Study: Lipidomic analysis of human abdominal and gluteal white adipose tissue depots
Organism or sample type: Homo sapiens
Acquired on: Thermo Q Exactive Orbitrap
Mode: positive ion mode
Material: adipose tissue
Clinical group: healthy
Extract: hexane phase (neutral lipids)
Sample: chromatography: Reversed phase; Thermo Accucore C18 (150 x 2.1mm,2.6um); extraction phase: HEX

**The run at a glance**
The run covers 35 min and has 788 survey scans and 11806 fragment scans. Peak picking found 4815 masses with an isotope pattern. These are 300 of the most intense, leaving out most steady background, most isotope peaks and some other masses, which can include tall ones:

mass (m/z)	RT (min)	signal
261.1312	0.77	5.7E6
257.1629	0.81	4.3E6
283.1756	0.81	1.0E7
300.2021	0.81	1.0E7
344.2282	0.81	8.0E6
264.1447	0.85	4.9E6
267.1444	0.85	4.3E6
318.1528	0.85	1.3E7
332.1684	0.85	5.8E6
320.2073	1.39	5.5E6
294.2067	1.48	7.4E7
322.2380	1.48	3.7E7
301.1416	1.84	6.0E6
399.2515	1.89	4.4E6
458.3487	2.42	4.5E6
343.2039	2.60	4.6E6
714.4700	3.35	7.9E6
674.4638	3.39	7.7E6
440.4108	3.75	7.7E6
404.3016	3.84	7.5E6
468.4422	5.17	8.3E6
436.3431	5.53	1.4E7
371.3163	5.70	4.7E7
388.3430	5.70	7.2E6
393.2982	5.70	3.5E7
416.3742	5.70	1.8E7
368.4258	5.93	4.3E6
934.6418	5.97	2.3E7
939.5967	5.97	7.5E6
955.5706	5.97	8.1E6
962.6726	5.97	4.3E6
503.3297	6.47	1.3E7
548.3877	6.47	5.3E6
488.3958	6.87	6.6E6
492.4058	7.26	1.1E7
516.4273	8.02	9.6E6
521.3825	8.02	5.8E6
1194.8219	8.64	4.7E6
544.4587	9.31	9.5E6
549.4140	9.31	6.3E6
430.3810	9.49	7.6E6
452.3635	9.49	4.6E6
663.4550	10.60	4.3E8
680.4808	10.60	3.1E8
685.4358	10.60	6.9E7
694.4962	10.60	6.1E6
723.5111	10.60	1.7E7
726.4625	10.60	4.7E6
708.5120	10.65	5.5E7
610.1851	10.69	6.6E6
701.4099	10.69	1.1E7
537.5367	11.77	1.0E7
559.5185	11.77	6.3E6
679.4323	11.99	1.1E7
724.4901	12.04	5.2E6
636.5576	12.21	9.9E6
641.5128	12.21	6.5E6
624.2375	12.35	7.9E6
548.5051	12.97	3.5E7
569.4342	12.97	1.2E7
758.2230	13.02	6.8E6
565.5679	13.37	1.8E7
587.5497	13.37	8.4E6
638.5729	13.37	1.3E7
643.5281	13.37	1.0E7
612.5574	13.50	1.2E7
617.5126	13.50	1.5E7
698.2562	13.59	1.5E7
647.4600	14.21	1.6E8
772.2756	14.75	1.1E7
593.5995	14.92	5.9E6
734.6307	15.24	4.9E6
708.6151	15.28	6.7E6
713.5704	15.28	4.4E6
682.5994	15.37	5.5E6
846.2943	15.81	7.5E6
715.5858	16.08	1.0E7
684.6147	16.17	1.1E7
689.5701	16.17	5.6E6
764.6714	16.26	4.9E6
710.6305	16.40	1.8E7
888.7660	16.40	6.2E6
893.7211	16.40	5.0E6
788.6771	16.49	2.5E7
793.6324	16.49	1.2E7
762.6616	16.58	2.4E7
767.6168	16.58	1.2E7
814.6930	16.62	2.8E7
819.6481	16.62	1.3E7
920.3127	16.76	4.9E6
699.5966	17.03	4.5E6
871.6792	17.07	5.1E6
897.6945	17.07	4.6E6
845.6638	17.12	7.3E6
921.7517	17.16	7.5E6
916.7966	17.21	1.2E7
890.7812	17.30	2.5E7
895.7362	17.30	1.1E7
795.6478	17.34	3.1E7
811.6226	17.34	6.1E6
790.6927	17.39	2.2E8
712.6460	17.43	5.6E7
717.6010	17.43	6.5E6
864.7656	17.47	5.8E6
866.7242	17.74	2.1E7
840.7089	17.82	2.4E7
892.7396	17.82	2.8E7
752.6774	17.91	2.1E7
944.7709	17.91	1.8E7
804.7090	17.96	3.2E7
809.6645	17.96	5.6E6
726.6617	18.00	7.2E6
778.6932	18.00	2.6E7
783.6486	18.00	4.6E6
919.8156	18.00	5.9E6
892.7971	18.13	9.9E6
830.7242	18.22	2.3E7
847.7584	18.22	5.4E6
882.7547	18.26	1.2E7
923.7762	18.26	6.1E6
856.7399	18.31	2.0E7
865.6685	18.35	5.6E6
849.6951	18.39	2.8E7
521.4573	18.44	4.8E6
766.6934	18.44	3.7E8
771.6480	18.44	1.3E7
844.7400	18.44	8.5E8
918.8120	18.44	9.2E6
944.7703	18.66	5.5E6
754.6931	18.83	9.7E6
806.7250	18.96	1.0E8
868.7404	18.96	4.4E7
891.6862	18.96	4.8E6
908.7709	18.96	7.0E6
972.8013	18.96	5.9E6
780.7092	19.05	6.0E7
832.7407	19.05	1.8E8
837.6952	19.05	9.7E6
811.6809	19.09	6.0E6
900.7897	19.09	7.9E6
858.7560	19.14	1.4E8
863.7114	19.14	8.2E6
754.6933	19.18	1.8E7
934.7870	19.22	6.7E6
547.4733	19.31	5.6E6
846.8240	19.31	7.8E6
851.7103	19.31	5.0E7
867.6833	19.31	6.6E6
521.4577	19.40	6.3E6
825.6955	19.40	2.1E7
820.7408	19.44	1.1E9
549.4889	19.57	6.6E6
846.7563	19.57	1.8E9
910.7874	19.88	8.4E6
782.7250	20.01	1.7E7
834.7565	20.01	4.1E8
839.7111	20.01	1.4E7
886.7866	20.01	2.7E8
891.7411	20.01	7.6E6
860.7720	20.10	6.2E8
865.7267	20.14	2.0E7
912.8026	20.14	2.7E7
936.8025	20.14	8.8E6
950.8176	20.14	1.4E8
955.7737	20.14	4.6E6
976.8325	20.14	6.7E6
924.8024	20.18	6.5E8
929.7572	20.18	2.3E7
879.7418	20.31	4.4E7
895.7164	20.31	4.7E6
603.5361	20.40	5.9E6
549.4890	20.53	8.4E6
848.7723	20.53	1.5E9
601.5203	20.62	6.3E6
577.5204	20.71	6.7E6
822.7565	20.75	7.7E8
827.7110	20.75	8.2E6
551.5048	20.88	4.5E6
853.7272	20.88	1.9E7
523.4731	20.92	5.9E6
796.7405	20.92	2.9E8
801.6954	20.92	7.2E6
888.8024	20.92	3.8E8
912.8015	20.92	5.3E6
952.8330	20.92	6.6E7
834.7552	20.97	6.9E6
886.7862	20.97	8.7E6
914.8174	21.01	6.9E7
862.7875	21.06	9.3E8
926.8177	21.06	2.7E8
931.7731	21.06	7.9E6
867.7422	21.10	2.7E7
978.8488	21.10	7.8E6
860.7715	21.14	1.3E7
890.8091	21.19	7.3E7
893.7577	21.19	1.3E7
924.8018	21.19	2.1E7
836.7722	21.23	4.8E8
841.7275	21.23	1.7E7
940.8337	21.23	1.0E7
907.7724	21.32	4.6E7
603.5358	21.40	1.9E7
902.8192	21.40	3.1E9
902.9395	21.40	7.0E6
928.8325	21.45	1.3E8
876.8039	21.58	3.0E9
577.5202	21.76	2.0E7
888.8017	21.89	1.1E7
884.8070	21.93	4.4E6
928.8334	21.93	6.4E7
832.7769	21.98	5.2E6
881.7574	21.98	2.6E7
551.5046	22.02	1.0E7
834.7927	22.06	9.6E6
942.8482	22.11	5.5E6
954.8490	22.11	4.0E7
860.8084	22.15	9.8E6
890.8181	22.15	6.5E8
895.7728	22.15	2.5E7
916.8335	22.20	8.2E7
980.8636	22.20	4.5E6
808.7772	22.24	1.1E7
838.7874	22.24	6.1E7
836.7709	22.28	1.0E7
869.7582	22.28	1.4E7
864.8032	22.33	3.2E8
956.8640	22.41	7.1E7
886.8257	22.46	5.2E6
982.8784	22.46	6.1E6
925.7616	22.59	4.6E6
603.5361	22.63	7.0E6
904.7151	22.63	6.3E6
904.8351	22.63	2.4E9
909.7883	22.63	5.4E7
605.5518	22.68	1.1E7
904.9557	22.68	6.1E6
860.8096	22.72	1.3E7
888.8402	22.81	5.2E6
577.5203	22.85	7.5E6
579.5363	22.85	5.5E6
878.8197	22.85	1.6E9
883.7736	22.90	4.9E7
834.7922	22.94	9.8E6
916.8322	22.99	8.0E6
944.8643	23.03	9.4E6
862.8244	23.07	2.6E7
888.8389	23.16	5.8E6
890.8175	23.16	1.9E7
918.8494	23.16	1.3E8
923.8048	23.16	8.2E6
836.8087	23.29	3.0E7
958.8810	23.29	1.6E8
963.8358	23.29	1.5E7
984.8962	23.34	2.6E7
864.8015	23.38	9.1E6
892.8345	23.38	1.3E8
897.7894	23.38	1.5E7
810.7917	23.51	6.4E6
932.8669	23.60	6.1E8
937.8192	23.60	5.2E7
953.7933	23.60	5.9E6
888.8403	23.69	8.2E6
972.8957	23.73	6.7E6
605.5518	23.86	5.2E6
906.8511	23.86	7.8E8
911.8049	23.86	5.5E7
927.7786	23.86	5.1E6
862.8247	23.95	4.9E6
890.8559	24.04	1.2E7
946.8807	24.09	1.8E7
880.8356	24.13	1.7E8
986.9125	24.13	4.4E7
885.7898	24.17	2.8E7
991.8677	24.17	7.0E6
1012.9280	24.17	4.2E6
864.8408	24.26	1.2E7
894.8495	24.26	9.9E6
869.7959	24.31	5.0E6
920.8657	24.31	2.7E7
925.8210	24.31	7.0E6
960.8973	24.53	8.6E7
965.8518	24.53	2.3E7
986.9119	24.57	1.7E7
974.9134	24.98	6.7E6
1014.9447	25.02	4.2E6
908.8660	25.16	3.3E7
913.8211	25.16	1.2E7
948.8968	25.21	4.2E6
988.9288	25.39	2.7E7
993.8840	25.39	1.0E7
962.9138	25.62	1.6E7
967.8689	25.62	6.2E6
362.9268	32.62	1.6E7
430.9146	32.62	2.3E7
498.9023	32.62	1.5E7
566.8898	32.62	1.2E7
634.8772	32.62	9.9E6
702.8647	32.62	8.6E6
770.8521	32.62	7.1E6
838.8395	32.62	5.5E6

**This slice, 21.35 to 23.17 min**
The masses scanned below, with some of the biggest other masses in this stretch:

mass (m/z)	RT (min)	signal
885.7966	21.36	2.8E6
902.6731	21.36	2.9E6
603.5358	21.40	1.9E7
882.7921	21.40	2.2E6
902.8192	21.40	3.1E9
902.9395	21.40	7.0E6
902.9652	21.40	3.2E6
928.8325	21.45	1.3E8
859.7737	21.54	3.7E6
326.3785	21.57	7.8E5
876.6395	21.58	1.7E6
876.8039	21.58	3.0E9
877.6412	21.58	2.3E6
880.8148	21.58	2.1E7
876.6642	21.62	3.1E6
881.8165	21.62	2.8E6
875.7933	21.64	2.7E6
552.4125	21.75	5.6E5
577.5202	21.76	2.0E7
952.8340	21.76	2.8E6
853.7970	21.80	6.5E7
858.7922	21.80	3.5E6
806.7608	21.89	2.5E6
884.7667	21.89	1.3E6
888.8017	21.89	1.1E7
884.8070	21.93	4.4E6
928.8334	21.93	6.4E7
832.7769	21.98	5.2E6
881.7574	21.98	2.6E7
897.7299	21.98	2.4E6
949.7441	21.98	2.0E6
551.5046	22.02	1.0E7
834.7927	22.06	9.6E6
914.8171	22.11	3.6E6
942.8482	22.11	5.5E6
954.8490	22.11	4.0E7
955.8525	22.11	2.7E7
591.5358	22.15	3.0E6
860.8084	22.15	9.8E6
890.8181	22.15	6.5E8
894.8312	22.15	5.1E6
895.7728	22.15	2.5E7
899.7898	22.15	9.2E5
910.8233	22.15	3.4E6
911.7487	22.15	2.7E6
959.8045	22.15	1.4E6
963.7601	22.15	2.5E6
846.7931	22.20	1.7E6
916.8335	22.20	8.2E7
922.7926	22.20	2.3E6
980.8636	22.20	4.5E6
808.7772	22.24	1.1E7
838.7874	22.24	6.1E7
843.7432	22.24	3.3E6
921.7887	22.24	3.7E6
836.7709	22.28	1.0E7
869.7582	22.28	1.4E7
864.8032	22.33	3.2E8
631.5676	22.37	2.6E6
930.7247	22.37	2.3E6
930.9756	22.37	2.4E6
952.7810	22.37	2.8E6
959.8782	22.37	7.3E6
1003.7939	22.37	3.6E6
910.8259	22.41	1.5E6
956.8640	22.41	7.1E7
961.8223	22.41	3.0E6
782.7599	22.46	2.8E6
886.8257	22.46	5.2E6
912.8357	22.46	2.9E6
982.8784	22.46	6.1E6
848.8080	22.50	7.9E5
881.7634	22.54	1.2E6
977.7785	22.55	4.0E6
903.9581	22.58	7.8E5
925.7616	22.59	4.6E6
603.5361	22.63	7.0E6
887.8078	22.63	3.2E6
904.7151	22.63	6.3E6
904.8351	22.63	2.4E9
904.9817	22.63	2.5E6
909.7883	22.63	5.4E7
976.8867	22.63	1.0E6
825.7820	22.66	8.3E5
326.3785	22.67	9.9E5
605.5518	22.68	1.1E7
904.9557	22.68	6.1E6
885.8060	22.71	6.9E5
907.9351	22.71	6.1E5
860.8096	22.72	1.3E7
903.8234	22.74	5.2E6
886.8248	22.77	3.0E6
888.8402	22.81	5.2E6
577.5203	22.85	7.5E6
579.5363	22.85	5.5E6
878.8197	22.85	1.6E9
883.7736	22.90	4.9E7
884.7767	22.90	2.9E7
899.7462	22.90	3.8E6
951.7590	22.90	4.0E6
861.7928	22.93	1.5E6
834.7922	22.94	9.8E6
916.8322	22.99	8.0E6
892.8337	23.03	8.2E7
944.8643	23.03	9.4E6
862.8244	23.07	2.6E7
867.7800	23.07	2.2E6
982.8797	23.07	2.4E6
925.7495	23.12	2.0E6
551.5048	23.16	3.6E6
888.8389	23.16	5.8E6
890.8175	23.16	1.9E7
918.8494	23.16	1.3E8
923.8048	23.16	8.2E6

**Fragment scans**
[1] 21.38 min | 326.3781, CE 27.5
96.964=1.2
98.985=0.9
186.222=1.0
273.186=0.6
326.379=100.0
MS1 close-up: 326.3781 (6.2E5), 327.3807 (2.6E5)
Best ion formula, uncertain: C22H48N+.

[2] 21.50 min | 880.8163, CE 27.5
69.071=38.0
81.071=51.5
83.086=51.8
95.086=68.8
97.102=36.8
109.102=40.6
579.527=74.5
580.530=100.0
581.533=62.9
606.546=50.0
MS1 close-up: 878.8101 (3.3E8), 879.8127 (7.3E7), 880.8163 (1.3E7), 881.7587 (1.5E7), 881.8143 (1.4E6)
Fragments with one fitting formula: 109.102 C8H13+, 97.102 C7H13+, 95.086 C7H11+, 83.086 C6H11+, 81.071 C6H9+, 69.071 C5H9+. No confident formula. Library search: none.

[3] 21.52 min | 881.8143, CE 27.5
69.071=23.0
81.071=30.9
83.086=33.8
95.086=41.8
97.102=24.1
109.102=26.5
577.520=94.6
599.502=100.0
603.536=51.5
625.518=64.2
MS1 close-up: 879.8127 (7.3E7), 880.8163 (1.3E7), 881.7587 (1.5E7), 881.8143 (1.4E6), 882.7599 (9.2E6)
Fragments with one fitting formula: 109.102 C8H13+, 97.102 C7H13+, 95.086 C7H11+, 83.086 C6H11+, 81.071 C6H9+, 69.071 C5H9+. No confident formula. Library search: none. The spectrum may be mixed.

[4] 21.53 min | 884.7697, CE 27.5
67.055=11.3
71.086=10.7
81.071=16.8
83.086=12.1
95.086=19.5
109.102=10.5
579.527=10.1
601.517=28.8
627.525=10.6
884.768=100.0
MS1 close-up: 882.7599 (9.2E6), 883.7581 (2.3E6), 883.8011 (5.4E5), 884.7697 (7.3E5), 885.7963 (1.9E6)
Composition C54H103NNaO6+; not identified further. This ion alone may not settle the call.
Fragment ions: 67.055 C5H7+ | 71.086 C5H11+ | 81.071 C6H9+ | 83.086 C6H11+ | 95.086 C7H11+ | 109.102 C8H13+ | 884.768 C54H103NNaO6+ (precursor)

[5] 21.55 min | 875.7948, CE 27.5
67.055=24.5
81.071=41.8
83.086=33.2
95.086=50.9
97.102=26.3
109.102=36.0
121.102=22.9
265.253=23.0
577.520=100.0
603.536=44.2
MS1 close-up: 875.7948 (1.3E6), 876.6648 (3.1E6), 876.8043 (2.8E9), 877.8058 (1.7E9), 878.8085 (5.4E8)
Fragments with one fitting formula: 109.102 C8H13+, 97.102 C7H13+, 95.086 C7H11+, 83.086 C6H11+, 81.071 C6H9+, 67.055 C5H7+. No confident formula. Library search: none.

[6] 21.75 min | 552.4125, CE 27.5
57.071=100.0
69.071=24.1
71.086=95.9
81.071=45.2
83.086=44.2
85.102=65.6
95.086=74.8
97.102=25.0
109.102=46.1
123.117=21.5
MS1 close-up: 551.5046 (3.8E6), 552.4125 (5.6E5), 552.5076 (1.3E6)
Best ion formula, uncertain: C28H58NO9+. The call may need more than this one scan. The spectrum may be mixed.
Fragment ions: 57.071 C4H9+ | 69.071 C5H9+ | 71.086 C5H11+ | 81.071 C6H9+ | 83.086 C6H11+ | 85.102 C6H13+ | 95.086 C7H11+ | 97.102 C7H13+ | 109.102 C8H13+

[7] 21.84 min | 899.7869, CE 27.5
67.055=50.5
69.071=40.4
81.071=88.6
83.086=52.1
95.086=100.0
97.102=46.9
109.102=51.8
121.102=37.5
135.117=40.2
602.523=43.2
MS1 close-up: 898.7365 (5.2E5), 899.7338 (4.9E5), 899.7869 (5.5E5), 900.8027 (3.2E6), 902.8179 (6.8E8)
Best ion formula, uncertain: C57H104NO6+.

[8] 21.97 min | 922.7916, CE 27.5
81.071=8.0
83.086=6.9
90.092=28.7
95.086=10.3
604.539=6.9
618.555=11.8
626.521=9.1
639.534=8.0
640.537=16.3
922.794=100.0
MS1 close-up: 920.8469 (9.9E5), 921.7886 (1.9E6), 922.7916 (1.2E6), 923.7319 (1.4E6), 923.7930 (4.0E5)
Best ion formula, uncertain: C58H106NaO6+. What was isolated is the M+1 isotope of that ion.

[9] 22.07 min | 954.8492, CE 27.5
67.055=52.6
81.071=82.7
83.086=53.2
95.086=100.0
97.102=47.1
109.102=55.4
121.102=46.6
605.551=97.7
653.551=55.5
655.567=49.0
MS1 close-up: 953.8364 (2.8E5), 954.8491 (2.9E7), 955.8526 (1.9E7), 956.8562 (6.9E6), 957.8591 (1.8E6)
Lipid: TG 58:5 (C61H108O6, [M+NH4]+).
Fragment ions: 67.055 C5H7+ | 81.071 C6H9+ | 83.086 C6H11+ | 95.086 C7H11+ | 97.102 C7H13+ | 109.102 C8H13+

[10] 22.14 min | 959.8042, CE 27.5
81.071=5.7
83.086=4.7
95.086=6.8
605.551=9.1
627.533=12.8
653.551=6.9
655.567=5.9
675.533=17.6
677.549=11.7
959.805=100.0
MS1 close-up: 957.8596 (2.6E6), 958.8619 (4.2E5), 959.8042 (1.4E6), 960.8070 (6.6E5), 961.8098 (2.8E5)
Elutes with scan 9, and the two masses fit one molecule, C61H108O6, as [M+NH4]+ there and [M+Na]+ here. So this ion is probably C61H108NaO6+.
Fragment ions: 81.071 C6H9+ | 83.086 C6H11+ | 95.086 C7H11+ | 627.533 C39H72NaO4+ | 653.551 C41H74NaO4+ | 959.805 C61H108NaO6+ (precursor)

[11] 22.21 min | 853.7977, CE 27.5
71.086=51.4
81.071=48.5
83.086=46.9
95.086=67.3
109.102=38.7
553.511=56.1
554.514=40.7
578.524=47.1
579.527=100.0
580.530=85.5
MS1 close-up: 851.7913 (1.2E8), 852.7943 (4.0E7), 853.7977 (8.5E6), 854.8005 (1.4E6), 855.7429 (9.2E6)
Composition C52H105N2O6+; not identified further. This ion alone may not settle the call.

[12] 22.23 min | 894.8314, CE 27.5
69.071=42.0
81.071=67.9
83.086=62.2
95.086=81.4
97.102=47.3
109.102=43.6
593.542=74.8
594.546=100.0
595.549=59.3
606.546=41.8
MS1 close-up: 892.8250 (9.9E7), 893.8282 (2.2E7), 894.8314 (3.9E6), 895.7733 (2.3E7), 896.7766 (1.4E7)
Fragments with one fitting formula: 109.102 C8H13+, 97.102 C7H13+, 95.086 C7H11+, 83.086 C6H11+, 81.071 C6H9+, 69.071 C5H9+. No confident formula. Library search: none.

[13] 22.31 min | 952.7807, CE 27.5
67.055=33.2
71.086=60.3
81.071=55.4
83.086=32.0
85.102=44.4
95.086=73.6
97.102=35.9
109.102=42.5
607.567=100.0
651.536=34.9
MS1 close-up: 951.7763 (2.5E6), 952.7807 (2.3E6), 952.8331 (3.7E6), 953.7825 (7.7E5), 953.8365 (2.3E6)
Fragments with one fitting formula: 109.102 C8H13+, 97.102 C7H13+, 95.086 C7H11+, 85.102 C6H13+, 83.086 C6H11+, 81.071 C6H9+, 71.086 C5H11+, 67.055 C5H7+. No confident formula. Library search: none. The spectrum may be mixed.

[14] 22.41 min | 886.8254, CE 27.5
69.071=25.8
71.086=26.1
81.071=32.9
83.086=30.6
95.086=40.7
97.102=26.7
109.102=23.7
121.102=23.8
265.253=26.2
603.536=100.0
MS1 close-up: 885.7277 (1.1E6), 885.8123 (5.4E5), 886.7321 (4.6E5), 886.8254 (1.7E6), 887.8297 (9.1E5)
Best ion formula, uncertain: C57H108NO5+.
Fragment ions: 69.071 C5H9+ | 71.086 C5H11+ | 81.071 C6H9+ | 83.086 C6H11+ | 95.086 C7H11+ | 97.102 C7H13+ | 109.102 C8H13+ | 265.253 C18H33O+ | 603.536 C39H71O4+

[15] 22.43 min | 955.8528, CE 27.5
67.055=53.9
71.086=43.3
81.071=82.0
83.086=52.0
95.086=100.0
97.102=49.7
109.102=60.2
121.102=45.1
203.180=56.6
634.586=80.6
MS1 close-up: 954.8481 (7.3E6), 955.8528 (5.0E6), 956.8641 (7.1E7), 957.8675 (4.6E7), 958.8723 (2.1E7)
Best ion formula, uncertain: C61H112NO6+.

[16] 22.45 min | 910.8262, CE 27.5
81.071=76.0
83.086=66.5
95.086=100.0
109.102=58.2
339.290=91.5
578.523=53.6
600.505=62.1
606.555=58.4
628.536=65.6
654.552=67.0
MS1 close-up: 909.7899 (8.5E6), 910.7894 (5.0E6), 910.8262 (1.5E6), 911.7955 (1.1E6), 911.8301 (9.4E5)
Best ion formula, uncertain: C59H108NO5+. This ion alone may not settle the call. The spectrum may be mixed.
Fragment ions: 81.071 C6H9+ | 83.086 C6H11+ | 95.086 C7H11+ | 109.102 C8H13+

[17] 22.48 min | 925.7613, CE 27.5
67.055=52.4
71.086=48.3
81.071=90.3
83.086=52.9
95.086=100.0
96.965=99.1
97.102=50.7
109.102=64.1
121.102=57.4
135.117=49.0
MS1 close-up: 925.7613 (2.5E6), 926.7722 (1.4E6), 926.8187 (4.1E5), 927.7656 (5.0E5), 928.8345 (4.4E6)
Best ion formula, uncertain: C57H106KO6+.
Fragment ions: 67.055 C5H7+ | 71.086 C5H11+ | 81.071 C6H9+ | 83.086 C6H11+ | 95.086 C7H11+ | 97.102 C7H13+ | 109.102 C8H13+

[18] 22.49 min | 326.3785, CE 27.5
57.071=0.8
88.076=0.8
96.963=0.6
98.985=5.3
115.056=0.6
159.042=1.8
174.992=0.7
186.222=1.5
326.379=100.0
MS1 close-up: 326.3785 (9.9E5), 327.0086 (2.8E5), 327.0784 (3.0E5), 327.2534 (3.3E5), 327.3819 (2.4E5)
Best ion formula, uncertain: C22H48N+.

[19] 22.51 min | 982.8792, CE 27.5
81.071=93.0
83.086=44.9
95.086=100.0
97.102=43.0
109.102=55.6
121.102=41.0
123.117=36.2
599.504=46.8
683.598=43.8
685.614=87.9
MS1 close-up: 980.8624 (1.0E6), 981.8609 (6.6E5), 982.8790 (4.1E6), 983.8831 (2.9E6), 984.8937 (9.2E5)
Lipid: TG 60:5 (C63H112O6, [M+NH4]+).
Fragment ions: 81.071 C6H9+ | 83.086 C6H11+ | 95.086 C7H11+ | 97.102 C7H13+ | 109.102 C8H13+ | 599.504 C39H67O4+

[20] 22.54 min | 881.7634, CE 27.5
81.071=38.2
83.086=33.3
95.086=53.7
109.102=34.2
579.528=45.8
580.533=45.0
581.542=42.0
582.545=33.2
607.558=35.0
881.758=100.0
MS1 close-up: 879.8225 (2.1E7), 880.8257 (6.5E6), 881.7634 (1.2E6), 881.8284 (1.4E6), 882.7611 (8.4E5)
Fragments with one fitting formula: 109.102 C8H13+, 95.086 C7H11+, 83.086 C6H11+, 81.071 C6H9+. No confident formula. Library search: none. The spectrum may be mixed.

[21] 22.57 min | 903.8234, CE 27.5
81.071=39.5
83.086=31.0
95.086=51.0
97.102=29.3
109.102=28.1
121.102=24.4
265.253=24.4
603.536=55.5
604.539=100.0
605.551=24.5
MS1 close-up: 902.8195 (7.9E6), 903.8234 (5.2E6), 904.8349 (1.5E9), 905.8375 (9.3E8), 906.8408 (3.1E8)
Composition C57H108NO6+; not identified further. Likely class: Glycerolipids. What was isolated is the M+1 isotope of that ion.

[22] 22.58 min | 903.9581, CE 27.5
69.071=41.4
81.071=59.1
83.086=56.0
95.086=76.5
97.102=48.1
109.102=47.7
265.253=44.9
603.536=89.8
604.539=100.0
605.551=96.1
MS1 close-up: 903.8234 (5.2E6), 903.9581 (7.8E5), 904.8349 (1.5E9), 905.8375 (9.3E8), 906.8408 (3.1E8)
Fragments with one fitting formula: 109.102 C8H13+, 97.102 C7H13+, 95.086 C7H11+, 83.086 C6H11+, 81.071 C6H9+, 69.071 C5H9+. No confident formula. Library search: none. The spectrum may be mixed.

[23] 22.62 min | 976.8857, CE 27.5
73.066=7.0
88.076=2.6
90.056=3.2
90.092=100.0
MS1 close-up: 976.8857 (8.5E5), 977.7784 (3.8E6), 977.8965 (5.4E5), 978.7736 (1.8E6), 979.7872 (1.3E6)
Fragments with one fitting formula: 90.092 C4H12NO+, 73.066 C4H9O+. No confident formula. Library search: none.

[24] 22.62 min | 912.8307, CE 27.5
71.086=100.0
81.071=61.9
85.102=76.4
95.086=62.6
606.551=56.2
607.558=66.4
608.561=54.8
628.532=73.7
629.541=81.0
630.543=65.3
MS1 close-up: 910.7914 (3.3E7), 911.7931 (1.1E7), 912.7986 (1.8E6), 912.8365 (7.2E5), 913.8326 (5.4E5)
Fragments with one fitting formula: 95.086 C7H11+, 85.102 C6H13+, 81.071 C6H9+, 71.086 C5H11+. No confident formula. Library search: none. The spectrum may be mixed.

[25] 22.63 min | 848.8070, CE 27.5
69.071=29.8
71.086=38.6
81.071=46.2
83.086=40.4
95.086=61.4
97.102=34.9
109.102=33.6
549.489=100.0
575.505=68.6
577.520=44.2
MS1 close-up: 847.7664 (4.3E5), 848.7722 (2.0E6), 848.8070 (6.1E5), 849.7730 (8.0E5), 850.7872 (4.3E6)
Best ion formula, uncertain: C54H106NO5+. The spectrum may be mixed.
Fragment ions: 69.071 C5H9+ | 71.086 C5H11+ | 81.071 C6H9+ | 83.086 C6H11+ | 95.086 C7H11+ | 97.102 C7H13+ | 109.102 C8H13+ | 549.489 C35H65O4+ | 577.520 C37H69O4+

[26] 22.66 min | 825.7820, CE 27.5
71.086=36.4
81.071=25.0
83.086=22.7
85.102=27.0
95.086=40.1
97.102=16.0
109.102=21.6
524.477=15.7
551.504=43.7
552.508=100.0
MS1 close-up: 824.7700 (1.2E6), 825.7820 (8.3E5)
Fragments with one fitting formula: 109.102 C8H13+, 97.102 C7H13+, 95.086 C7H11+, 85.102 C6H13+, 83.086 C6H11+, 81.071 C6H9+, 71.086 C5H11+. No confident formula. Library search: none.

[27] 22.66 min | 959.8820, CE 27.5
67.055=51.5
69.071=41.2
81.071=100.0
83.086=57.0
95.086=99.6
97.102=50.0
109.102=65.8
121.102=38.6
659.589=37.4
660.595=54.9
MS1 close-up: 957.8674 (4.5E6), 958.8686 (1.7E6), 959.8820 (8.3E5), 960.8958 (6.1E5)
Fragments with one fitting formula: 109.102 C8H13+, 97.102 C7H13+, 95.086 C7H11+, 83.086 C6H11+, 81.071 C6H9+, 69.071 C5H9+. No confident formula. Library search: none.

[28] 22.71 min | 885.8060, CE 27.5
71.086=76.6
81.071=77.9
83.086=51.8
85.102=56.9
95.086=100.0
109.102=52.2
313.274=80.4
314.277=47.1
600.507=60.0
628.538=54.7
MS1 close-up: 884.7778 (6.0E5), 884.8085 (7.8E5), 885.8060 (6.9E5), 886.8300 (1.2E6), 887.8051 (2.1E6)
Fragments with one fitting formula: 109.102 C8H13+, 95.086 C7H11+, 85.102 C6H13+, 83.086 C6H11+, 81.071 C6H9+, 71.086 C5H11+. No confident formula. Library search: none.

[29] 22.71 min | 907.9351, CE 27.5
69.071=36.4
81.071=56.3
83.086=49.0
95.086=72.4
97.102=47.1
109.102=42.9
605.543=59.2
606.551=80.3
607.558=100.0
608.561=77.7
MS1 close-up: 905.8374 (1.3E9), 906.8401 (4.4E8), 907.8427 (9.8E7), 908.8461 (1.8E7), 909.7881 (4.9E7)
Fragments with one fitting formula: 109.102 C8H13+, 97.102 C7H13+, 95.086 C7H11+, 83.086 C6H11+, 81.071 C6H9+, 69.071 C5H9+. No confident formula. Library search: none. The spectrum may be mixed.

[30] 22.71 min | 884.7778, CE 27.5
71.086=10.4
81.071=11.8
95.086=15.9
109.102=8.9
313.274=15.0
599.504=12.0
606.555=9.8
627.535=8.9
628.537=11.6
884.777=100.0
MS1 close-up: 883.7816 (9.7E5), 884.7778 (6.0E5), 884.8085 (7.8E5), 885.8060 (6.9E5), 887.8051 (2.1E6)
Best ion formula, uncertain: C55H104NaO6+. The spectrum may be mixed.

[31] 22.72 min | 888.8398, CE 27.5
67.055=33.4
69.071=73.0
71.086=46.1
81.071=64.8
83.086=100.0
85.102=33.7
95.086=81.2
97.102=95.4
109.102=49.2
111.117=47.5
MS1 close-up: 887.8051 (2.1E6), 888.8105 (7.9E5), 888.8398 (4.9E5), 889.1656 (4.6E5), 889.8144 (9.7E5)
Best ion formula, uncertain: C57H110NO5+. The spectrum may be mixed.
Fragment ions: 67.055 C5H7+ | 69.071 C5H9+ | 71.086 C5H11+ | 81.071 C6H9+ | 83.086 C6H11+ | 85.102 C6H13+ | 95.086 C7H11+ | 97.102 C7H13+ | 109.102 C8H13+ | 111.117 C8H15+

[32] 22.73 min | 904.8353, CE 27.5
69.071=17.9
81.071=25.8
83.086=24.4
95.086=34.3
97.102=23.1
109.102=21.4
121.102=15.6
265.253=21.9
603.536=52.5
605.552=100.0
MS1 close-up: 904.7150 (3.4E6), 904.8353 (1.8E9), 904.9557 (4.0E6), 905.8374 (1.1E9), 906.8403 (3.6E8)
This mass peaks at the same time as that of scan 17, and the two masses fit one molecule, C57H106O6, as [M+K]+ there and [M+NH4]+ here. Lipid: TG 54:2 (C57H106O6, [M+NH4]+).
Fragment ions: 69.071 C5H9+ | 81.071 C6H9+ | 83.086 C6H11+ | 95.086 C7H11+ | 97.102 C7H13+ | 109.102 C8H13+ | 265.253 C18H33O+ | 603.536 C39H71O4+ | 605.552 C39H73O4+

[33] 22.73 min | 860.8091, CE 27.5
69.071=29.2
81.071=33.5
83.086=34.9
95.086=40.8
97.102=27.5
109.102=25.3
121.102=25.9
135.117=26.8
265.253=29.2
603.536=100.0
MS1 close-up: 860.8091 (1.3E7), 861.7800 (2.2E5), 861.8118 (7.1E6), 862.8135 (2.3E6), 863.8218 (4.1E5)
Ion C55H106NO5+, likely [M+NH4]+ of C55H102O5; structure open.
Fragment ions: 69.071 C5H9+ | 81.071 C6H9+ | 83.086 C6H11+ | 95.086 C7H11+ | 97.102 C7H13+ | 109.102 C8H13+ | 265.253 C18H33O+ | 603.536 C39H71O4+

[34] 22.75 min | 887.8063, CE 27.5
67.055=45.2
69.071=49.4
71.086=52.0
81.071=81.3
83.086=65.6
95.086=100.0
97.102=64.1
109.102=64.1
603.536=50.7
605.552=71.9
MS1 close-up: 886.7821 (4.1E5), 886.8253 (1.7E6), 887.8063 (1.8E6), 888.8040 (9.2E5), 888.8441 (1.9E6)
Comes out with scan 32, and the two masses fit one molecule, C57H106O6, as [M+NH4]+ there and [M+H]+ here. The ion is then C57H107O6+.
Fragment ions: 67.055 C5H7+ | 69.071 C5H9+ | 71.086 C5H11+ | 81.071 C6H9+ | 83.086 C6H11+ | 95.086 C7H11+ | 97.102 C7H13+ | 109.102 C8H13+ | 603.536 C39H71O4+ | 605.552 C39H73O4+

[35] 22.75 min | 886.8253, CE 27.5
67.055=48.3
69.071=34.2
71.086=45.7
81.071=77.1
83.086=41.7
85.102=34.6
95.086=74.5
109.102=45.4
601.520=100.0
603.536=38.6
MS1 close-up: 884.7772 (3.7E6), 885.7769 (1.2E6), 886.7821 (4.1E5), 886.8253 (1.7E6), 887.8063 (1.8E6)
Ion C57H108NO5+, likely [M+NH4]+ of C57H104O5; structure open.
Fragment ions: 67.055 C5H7+ | 69.071 C5H9+ | 71.086 C5H11+ | 81.071 C6H9+ | 83.086 C6H11+ | 85.102 C6H13+ | 95.086 C7H11+ | 109.102 C8H13+ | 601.520 C39H69O4+

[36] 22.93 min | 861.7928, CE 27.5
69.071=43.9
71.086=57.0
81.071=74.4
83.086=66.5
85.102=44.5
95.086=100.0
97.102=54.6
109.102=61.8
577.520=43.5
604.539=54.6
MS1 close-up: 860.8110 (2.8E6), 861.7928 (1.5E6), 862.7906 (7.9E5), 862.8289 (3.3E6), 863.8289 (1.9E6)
Ion C55H105O6+, likely [M+H]+ of C55H104O6; structure open.
Fragment ions: 69.071 C5H9+ | 71.086 C5H11+ | 81.071 C6H9+ | 83.086 C6H11+ | 85.102 C6H13+ | 95.086 C7H11+ | 97.102 C7H13+ | 109.102 C8H13+ | 577.520 C37H69O4+

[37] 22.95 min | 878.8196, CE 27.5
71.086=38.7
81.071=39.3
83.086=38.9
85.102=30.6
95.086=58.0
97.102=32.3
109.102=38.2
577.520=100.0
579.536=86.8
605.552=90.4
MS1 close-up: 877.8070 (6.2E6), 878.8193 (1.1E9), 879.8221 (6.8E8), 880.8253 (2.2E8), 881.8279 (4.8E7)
[M+NH4]+ of TG 52:1, C55H104O6 (rule-based lipid annotation). Sum composition; the individual chains are not resolved.
Fragment ions: 71.086 C5H11+ | 81.071 C6H9+ | 83.086 C6H11+ | 85.102 C6H13+ | 95.086 C7H11+ | 97.102 C7H13+ | 109.102 C8H13+ | 577.520 C37H69O4+ | 579.536 C37H71O4+ | 605.552 C39H73O4+

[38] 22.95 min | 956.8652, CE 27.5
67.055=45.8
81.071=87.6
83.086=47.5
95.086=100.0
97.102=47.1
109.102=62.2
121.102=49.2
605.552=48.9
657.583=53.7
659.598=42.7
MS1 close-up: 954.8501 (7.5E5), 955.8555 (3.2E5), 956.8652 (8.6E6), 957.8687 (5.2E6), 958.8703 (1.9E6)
Level 3: TG 58:4 | C61H110O6 | [M+NH4]+.
Fragment ions: 67.055 C5H7+ | 81.071 C6H9+ | 83.086 C6H11+ | 95.086 C7H11+ | 97.102 C7H13+ | 109.102 C8H13+ | 605.552 C39H73O4+ | 657.583 C43H77O4+ | 659.598 C43H79O4+

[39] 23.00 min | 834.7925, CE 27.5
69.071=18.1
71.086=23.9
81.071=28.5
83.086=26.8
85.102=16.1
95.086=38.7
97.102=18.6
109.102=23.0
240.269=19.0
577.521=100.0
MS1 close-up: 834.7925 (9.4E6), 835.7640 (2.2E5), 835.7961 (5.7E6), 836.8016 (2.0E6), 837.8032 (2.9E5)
Ion C53H104NO5+, likely [M+NH4]+ of C53H100O5; structure open.
Fragment ions: 69.071 C5H9+ | 71.086 C5H11+ | 81.071 C6H9+ | 83.086 C6H11+ | 85.102 C6H13+ | 95.086 C7H11+ | 97.102 C7H13+ | 109.102 C8H13+ | 240.269 C16H34N+ | 577.521 C37H69O4+

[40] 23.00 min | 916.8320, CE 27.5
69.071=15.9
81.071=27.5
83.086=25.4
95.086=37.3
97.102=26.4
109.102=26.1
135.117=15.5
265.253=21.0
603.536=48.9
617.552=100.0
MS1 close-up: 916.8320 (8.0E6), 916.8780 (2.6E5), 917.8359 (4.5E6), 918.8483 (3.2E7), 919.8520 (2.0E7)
Level 3: TG 55:3 | C58H106O6 | [M+NH4]+. Only the total of carbons and double bonds is known.
Fragment ions: 69.071 C5H9+ | 81.071 C6H9+ | 83.086 C6H11+ | 95.086 C7H11+ | 97.102 C7H13+ | 109.102 C8H13+ | 265.253 C18H33O+ | 603.536 C39H71O4+ | 617.552 C40H73O4+

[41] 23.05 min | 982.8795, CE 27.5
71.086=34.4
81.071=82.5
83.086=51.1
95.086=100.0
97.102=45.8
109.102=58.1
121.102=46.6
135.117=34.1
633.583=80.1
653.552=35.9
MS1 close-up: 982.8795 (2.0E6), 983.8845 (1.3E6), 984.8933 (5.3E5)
Lipid: TG 60:5 (C63H112O6, [M+NH4]+).
Fragment ions: 71.086 C5H11+ | 81.071 C6H9+ | 83.086 C6H11+ | 95.086 C7H11+ | 97.102 C7H13+ | 109.102 C8H13+ | 633.583 C41H77O4+ | 653.552 C43H73O4+

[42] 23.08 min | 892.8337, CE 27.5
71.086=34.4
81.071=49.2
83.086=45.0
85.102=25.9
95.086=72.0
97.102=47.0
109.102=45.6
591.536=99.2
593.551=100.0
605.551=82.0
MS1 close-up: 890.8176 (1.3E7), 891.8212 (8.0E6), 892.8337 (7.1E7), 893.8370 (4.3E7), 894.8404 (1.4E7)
Level 3: TG 53:1 | C56H106O6 | [M+NH4]+.
Fragment ions: 71.086 C5H11+ | 81.071 C6H9+ | 83.086 C6H11+ | 85.102 C6H13+ | 95.086 C7H11+ | 97.102 C7H13+ | 109.102 C8H13+ | 591.536 C38H71O4+ | 593.551 C38H73O4+ | 605.551 C39H73O4+

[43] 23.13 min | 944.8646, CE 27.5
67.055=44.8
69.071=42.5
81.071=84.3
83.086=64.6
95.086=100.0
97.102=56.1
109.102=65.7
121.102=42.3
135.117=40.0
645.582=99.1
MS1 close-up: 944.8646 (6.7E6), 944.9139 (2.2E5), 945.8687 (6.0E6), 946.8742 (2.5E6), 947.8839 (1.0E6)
Level 3: TG 57:3 | C60H110O6 | [M+NH4]+. Only the total of carbons and double bonds is known.
Fragment ions: 67.055 C5H7+ | 69.071 C5H9+ | 81.071 C6H9+ | 83.086 C6H11+ | 95.086 C7H11+ | 97.102 C7H13+ | 109.102 C8H13+

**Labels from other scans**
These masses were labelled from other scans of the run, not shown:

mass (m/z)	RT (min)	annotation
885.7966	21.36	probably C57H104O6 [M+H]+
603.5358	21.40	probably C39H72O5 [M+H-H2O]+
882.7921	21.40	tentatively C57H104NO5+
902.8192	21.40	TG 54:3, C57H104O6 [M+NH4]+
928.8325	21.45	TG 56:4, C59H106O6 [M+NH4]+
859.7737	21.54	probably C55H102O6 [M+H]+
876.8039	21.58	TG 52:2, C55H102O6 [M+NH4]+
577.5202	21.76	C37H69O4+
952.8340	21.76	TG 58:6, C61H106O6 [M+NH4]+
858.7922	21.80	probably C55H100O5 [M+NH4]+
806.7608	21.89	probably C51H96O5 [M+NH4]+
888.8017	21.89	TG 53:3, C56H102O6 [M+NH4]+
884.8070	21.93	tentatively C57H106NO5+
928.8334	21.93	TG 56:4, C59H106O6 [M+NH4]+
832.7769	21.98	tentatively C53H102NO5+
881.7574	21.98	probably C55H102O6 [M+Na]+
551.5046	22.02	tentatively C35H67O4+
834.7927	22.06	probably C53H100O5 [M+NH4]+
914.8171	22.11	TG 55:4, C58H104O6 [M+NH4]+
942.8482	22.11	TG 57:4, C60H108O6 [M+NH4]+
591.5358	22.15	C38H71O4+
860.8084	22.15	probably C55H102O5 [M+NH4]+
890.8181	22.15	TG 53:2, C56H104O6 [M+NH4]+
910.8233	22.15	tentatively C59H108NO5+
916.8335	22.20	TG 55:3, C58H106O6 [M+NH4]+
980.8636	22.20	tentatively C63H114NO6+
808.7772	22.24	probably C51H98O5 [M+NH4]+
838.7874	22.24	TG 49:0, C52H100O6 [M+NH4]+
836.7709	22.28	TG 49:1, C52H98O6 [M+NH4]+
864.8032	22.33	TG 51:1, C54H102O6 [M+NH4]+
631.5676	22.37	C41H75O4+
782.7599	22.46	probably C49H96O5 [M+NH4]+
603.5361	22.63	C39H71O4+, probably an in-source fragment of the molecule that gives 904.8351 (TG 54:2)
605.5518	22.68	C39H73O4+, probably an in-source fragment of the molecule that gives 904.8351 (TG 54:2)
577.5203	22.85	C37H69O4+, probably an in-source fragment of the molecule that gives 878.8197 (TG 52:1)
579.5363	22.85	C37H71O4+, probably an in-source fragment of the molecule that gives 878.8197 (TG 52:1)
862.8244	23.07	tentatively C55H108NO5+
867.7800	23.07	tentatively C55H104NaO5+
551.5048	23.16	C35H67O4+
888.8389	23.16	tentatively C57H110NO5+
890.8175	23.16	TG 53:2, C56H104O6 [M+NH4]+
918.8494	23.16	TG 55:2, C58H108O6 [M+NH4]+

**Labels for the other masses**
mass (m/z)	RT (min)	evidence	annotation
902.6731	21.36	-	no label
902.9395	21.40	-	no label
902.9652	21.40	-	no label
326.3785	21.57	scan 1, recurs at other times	tentatively C22H48N+ (perhaps background, or a peak's tail)
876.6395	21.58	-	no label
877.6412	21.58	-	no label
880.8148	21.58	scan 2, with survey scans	probably an isotope peak of 876.8039
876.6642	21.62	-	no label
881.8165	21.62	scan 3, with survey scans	probably an isotope peak of 876.8039
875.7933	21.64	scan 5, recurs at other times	no label (perhaps background, or a peak's tail)
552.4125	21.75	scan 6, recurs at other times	tentatively C28H58NO9+ (the spectrum may be mixed) (perhaps background, or a peak's tail)
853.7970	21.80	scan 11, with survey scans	probably an isotope peak of 850.7881, and not the ion that its scan alone suggests
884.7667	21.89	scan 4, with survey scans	probably an isotope peak of 881.7574, and not the ion that its scan alone suggests
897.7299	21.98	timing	probably [M+K]+ of the molecule that gives 881.7574 (C55H102O6)
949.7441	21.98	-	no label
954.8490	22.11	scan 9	TG 58:5, C61H108O6 [M+NH4]+
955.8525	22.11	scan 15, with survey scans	probably an isotope peak of 954.8490
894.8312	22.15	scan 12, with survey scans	probably an isotope peak of 890.8181
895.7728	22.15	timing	probably [M+Na]+ of the molecule that gives 890.8181 (TG 53:2)
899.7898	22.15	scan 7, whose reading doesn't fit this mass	no label
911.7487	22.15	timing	probably [M+K]+ of the molecule that gives 890.8181 (TG 53:2)
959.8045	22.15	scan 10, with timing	probably [M+Na]+ of the molecule that gives 954.8490 (TG 58:5)
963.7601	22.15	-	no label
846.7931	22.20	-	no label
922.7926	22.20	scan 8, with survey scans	probably an isotope peak of 921.7887
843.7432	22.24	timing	probably [M+Na]+ of the molecule that gives 838.7874 (TG 49:0)
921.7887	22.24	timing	probably [M+Na]+ of the molecule that gives 916.8335 (TG 55:3)
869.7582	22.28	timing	probably [M+Na]+ of the molecule that gives 864.8032 (TG 51:1)
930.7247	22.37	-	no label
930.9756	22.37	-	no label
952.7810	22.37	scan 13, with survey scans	probably an isotope peak of 951.7774
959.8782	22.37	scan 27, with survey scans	probably an isotope peak of 956.8640
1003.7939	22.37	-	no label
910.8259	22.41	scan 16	tentatively C59H108NO5+ (the spectrum may be mixed)
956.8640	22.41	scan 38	TG 58:4, C61H110O6 [M+NH4]+
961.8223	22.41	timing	probably [M+Na]+ of the molecule that gives 956.8640 (TG 58:4)
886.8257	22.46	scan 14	tentatively C57H108NO5+
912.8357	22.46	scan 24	no label
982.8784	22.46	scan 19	TG 60:5, C63H112O6 [M+NH4]+
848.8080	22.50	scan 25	tentatively C54H106NO5+ (the spectrum may be mixed)
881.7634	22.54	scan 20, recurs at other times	no label (perhaps background, or a peak's tail)
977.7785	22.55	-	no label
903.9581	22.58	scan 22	no label
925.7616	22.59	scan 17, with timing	probably [M+K]+ of the molecule that gives 904.8351 (TG 54:2)
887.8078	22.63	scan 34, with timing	probably [M+H]+ of the molecule that gives 904.8351 (TG 54:2)
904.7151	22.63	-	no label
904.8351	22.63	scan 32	TG 54:2, C57H106O6 [M+NH4]+
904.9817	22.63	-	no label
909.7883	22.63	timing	probably [M+Na]+ of the molecule that gives 904.8351 (TG 54:2)
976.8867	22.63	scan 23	no label
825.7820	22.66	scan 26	no label
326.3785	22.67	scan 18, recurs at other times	tentatively C22H48N+ (perhaps background, or a peak's tail)
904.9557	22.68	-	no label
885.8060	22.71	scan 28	no label
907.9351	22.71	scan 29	no label
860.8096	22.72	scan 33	probably C55H102O5 [M+NH4]+
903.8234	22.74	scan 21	perhaps an isotope peak of C57H108NO6+
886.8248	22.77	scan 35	probably C57H104O5 [M+NH4]+
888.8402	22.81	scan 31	tentatively C57H110NO5+ (the spectrum may be mixed)
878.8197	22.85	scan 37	TG 52:1, C55H104O6 [M+NH4]+
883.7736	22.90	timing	probably [M+Na]+ of the molecule that gives 878.8197 (TG 52:1)
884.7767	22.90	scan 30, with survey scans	probably an isotope peak of 883.7736
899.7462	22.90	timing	probably [M+K]+ of the molecule that gives 878.8197 (TG 52:1)
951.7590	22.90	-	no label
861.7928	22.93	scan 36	probably C55H104O6 [M+H]+
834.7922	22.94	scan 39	probably C53H100O5 [M+NH4]+
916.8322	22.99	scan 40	TG 55:3, C58H106O6 [M+NH4]+
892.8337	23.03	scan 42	TG 53:1, C56H106O6 [M+NH4]+
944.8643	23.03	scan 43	TG 57:3, C60H110O6 [M+NH4]+
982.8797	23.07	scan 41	TG 60:5, C63H112O6 [M+NH4]+
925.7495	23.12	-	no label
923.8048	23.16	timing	probably [M+Na]+ of the molecule that gives 918.8494 (TG 55:2)

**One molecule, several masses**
- At 21.98 min, 2 masses probably come from one molecule, C55H102O6: 881.7574 [M+Na]+ and 897.7299 [M+K]+.
- At 22.11 min, 2 masses probably come from one molecule, TG 58:5 (C61H108O6): 954.8490 [M+NH4]+ and 959.8045 [M+Na]+.
- At 22.15 min, 3 masses probably come from one molecule, TG 53:2 (C56H104O6): 890.8181 [M+NH4]+, 895.7728 [M+Na]+ and 911.7487 [M+K]+.
- At 22.20 min, 2 masses probably come from one molecule, TG 55:3 (C58H106O6): 916.8335 [M+NH4]+ and 921.7887 [M+Na]+.
- At 22.24 min, 2 masses probably come from one molecule, TG 49:0 (C52H100O6): 838.7874 [M+NH4]+ and 843.7432 [M+Na]+.
- At 22.33 min, 2 masses probably come from one molecule, TG 51:1 (C54H102O6): 864.8032 [M+NH4]+ and 869.7582 [M+Na]+.
- At 22.41 min, 2 masses probably come from one molecule, TG 58:4 (C61H110O6): 956.8640 [M+NH4]+ and 961.8223 [M+Na]+.
- At 22.63 min, 6 masses probably come from one molecule, TG 54:2 (C57H106O6): 904.8351 [M+NH4]+, 887.8078 [M+H]+, 909.7883 [M+Na]+, 925.7616 [M+K]+, 603.5361 fragment and 605.5518 fragment.
- At 22.85 min, 5 masses probably come from one molecule, TG 52:1 (C55H104O6): 878.8197 [M+NH4]+, 883.7736 [M+Na]+, 899.7462 [M+K]+, 577.5203 fragment and 579.5363 fragment.
- At 23.16 min, 2 masses probably come from one molecule, TG 55:2 (C58H108O6): 918.8494 [M+NH4]+ and 923.8048 [M+Na]+.